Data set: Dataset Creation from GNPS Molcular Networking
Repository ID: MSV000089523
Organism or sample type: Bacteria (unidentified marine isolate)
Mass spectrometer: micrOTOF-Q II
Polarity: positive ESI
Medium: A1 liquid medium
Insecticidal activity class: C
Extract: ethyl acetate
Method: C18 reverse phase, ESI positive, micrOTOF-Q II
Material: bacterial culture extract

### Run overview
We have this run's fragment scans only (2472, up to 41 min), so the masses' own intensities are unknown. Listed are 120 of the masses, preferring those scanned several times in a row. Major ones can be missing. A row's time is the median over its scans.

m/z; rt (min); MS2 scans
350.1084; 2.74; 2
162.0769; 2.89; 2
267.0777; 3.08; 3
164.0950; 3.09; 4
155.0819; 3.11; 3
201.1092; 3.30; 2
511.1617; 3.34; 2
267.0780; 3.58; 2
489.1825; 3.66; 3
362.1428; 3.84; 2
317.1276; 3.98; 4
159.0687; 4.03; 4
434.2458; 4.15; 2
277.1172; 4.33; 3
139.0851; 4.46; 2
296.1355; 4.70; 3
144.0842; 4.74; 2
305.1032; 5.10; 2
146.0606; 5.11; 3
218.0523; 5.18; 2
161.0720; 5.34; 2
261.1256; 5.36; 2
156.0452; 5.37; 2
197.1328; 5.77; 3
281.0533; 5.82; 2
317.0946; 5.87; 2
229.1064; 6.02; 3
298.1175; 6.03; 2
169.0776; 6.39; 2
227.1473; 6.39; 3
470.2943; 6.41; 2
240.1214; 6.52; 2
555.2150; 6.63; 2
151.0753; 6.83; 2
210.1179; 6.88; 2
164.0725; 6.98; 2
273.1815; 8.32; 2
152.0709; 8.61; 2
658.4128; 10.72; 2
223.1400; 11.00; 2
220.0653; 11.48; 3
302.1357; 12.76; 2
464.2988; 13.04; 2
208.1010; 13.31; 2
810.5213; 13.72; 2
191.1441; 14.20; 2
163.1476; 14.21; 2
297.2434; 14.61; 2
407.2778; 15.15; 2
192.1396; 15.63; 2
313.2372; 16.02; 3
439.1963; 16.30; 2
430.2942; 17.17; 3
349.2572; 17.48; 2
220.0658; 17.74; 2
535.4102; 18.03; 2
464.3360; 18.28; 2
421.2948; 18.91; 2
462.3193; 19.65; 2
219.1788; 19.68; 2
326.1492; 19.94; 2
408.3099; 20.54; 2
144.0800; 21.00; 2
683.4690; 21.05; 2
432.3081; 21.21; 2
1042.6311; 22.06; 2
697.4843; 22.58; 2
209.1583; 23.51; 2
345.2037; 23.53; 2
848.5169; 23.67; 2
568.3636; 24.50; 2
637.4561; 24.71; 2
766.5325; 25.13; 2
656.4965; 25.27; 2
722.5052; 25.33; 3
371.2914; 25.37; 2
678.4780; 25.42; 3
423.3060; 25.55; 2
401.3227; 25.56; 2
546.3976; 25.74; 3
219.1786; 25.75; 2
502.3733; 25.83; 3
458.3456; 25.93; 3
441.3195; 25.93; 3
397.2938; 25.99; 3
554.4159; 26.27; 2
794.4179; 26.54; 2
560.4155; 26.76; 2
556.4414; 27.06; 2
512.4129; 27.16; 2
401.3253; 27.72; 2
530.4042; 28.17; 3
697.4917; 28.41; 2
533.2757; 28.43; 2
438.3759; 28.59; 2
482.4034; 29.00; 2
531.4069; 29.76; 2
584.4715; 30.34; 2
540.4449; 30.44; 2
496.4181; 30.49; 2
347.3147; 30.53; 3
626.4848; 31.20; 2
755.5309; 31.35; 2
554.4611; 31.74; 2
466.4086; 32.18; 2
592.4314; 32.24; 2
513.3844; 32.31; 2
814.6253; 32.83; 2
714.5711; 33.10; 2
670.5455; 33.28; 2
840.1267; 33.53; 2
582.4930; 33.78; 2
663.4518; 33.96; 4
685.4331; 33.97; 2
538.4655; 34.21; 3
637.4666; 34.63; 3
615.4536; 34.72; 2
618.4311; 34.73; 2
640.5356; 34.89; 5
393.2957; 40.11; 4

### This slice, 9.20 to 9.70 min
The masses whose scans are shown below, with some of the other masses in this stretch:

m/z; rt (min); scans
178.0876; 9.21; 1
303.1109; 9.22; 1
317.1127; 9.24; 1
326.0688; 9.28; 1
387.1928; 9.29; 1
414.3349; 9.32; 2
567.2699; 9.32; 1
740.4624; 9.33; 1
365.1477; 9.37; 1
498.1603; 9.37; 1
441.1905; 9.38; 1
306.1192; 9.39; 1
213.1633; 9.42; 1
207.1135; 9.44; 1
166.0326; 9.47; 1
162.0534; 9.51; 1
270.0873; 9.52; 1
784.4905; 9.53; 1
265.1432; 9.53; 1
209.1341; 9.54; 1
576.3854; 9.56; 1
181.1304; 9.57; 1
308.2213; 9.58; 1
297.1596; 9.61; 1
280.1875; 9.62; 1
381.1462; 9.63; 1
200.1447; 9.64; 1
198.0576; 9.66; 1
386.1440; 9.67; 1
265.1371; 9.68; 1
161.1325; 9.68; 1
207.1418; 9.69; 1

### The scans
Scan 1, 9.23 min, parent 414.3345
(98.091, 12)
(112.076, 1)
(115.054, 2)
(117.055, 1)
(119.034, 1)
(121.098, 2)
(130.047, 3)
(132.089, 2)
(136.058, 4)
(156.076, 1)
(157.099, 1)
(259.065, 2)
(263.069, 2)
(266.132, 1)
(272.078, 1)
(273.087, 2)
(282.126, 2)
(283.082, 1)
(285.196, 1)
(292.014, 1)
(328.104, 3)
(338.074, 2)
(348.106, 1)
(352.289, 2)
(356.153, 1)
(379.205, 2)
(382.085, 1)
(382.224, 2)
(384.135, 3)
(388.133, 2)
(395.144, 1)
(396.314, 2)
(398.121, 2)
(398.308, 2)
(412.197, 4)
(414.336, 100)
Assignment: Ion formula probably C27H44NO2+. A better scan would help confirm this.

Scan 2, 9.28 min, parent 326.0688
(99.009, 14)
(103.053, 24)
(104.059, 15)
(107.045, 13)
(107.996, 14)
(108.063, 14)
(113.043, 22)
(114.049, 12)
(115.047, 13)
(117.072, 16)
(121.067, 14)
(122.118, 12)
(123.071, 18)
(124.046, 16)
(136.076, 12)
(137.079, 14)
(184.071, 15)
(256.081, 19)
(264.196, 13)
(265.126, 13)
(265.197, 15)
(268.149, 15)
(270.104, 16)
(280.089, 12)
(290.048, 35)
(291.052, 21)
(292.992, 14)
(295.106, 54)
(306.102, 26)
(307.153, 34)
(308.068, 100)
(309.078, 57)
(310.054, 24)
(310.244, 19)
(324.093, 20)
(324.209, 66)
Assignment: Precursor loses 2 H2O to 290.048. Fragments with one fitting formula: 99.009 C4H3O3+.

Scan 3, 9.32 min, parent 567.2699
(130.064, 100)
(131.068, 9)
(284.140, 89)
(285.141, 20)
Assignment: The ion is C32H35N6O4+. Estimated probability 1.00. Likely class: Carboxylic acids and derivatives.
Annotated peaks: 130.064: C9H8N+

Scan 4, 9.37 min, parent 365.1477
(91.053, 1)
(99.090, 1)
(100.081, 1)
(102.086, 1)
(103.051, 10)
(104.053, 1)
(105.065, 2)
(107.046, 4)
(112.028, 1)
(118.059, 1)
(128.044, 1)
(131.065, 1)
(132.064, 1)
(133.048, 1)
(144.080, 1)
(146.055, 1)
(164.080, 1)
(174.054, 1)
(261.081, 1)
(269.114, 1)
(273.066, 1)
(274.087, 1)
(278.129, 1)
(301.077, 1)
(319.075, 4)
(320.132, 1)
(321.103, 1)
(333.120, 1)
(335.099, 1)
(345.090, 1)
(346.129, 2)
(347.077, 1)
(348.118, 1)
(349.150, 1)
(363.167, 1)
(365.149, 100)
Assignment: Fragments with one fitting formula: 132.064 C5H10NO3+, 99.090 C5H11N2+.

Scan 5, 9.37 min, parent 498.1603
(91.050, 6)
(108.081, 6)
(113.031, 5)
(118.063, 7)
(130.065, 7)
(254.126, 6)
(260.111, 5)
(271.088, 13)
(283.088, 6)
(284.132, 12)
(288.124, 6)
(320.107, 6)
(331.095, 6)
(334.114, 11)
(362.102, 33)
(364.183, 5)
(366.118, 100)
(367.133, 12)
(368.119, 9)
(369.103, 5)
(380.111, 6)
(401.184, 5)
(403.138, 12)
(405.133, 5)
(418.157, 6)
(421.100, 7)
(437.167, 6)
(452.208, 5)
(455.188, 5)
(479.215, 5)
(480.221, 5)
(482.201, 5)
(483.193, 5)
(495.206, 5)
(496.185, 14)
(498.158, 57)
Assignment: Precursor loses C5H8O4 to 366.118. Fragments with one fitting formula: 130.065 C9H8N+, 108.081 C7H10N+.

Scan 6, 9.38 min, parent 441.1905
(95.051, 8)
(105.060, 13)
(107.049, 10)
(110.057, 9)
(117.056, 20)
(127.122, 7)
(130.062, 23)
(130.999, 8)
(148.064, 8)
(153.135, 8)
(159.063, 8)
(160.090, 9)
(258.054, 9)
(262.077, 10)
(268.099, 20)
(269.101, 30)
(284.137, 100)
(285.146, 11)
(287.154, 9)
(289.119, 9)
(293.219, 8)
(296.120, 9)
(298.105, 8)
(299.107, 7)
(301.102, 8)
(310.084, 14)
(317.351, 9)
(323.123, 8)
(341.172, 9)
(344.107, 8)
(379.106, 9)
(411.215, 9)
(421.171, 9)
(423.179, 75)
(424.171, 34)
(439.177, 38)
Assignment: Precursor loses H2O to 423.179. Fragments with one fitting formula: 127.122 C7H15N2+.

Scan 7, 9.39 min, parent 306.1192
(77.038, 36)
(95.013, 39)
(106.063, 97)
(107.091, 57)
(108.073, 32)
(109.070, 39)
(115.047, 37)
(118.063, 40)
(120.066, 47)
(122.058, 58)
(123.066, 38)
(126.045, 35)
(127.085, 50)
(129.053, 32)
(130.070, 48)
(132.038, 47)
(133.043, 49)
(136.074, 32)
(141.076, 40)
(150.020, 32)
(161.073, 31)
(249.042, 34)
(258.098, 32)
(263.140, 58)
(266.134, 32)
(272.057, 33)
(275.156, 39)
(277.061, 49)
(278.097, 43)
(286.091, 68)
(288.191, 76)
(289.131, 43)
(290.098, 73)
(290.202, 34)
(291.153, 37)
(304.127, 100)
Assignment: The ion is C16H17N3NaO2+. Another ion of the same compound would help confirm this.

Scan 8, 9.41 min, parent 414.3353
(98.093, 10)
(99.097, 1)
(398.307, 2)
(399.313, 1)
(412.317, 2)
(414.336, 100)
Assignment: C27H44NO2+; most likely C27H43NO2 as [M+H]+. No structure assigned.

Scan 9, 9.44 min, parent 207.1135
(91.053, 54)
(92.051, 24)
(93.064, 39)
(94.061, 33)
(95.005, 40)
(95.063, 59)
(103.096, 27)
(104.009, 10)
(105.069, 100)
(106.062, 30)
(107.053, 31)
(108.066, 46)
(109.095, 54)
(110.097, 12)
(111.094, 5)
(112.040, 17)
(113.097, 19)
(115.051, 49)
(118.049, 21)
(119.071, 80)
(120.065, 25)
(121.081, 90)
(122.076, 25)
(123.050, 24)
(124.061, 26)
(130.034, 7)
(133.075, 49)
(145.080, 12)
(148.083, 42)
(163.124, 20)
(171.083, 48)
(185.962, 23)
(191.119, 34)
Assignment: Precursor loses CO2 to 163.124. Fragments with one fitting formula: 112.040 C5H6NO2+.

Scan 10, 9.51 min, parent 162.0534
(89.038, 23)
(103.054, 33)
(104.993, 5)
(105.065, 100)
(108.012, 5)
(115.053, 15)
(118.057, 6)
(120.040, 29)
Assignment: Ion formula probably C9H8NO2+. A better scan would help confirm this. Some main peaks are unassigned, so the spectrum may be mixed.

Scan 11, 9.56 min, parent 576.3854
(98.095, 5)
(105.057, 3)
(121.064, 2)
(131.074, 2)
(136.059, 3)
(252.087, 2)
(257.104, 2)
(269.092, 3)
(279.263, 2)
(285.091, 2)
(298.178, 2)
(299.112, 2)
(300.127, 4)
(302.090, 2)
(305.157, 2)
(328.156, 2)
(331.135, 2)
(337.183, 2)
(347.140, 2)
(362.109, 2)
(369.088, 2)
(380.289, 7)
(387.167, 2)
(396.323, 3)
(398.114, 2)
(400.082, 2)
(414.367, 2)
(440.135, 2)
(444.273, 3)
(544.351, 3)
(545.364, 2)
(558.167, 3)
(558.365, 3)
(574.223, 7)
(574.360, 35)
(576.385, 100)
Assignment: Ion formula probably C33H54NO7+. A better scan would help confirm this.

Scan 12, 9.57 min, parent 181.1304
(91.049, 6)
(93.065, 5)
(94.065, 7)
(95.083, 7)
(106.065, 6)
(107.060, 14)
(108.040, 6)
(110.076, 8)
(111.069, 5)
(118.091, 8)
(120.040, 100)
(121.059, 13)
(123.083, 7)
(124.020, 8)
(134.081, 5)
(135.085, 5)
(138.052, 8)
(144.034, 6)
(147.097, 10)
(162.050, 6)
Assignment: Not annotated.

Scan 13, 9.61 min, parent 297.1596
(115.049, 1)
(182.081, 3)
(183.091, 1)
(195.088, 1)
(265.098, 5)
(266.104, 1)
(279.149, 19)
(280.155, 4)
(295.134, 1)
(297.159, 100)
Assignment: Ion formula probably C18H21N2O2+. A better scan would help confirm this. Estimated probability 0.78.
Annotated peaks: 115.049: C4H7N2O2+ (C14H14 lost) | 183.091: C12H11N2+ (C6H10O2 lost) | 279.149: C18H19N2O+ (H2O lost) | 297.159: C18H21N2O2+ precursor
Possible structures for C18H20N2O2 [M+H]+ (probability): CC12CCC(c3c(C(=O)O)nn(-c4ccccc4)c31)C2(C)C (0.11) | CC1CC(=O)C2=C(C1)N1CCc3ccccc3C1CC2=NO (0.11) | 8,8-dipyridin-2-yloct-7-enoic acid, O=C(O)CCCCCC=C(c1ccccn1)c1ccccn1 (0.03) | not listed (0.75)

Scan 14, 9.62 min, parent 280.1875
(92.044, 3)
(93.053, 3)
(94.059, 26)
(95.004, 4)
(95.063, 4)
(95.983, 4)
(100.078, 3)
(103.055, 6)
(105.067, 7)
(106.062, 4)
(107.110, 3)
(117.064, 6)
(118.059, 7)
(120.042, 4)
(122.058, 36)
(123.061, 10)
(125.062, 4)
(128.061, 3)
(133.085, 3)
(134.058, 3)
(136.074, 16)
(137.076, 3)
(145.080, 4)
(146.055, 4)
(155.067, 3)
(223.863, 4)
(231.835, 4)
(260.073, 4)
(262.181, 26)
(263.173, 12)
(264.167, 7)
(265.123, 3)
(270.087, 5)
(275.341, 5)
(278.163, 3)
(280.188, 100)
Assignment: Fragments with one fitting formula: 117.064 C4H9N2O2+, 93.053 C3H9O3+.

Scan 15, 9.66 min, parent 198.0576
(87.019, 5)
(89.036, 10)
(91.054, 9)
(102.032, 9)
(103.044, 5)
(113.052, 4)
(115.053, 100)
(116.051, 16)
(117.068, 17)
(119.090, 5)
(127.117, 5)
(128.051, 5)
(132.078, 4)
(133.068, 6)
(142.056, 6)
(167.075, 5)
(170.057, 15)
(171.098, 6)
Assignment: Ion formula probably C9H12NO2S+. Estimated probability 0.68.
Annotated peaks: 91.054: C7H7+ (C2H5NO2S lost) | 102.032: C7H4N+ | 115.053: C9H7+ | 116.051: C5H10NS+ (C4H2O2 lost) | 117.068: C9H9+ (H3NO2S lost) | 128.051: C6H10NS+ (C3H2O2 lost)

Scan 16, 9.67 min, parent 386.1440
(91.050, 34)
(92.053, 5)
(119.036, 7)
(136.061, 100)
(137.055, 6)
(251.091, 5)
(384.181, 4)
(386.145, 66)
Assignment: C18H20N5O5+; most likely C18H19N5O5 as [M+H]+. No structure assigned. Estimated probability 0.96. Likely class: Purine nucleosides.
Annotated peaks: 91.050: C2H7N2O2+ | 119.036: C5H3N4+ | 137.055: C3H9N2O4+ | 386.145: C18H20N5O5+ precursor
Possible structures for C18H19N5O5 [M+H]+ (probability): Cc1ccc(C(=O)OCC2OC(n3cnc4c(N)ncnc43)C(O)C2O)cc1 (0.13) | Nc1ncnc2c1ncn2C1OC(COC(=O)Cc2ccccc2)C(O)C1O (0.10) | not listed (0.77)

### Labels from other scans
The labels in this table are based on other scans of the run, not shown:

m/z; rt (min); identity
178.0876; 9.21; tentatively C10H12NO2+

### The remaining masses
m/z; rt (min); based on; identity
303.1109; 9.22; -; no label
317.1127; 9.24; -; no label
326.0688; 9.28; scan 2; no label
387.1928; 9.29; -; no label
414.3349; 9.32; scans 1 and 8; probably C27H43NO2 [M+H]+
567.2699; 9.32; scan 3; C32H35N6O4+
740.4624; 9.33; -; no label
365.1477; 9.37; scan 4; no label
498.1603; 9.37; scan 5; no label
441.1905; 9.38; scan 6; no label
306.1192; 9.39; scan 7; probably C16H17N3NaO2+
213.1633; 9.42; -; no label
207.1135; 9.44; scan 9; no label
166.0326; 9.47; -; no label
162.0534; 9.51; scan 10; tentatively C9H8NO2+ (the spectrum may be mixed)
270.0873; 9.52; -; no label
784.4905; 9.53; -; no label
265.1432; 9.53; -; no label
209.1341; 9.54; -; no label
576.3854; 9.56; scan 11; tentatively C33H54NO7+
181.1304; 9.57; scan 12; no label
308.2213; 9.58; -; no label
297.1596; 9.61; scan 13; tentatively C18H21N2O2+
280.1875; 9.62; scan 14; no label
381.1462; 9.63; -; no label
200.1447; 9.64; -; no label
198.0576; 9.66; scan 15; tentatively C9H12NO2S+
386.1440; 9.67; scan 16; probably C18H19N5O5 [M+H]+
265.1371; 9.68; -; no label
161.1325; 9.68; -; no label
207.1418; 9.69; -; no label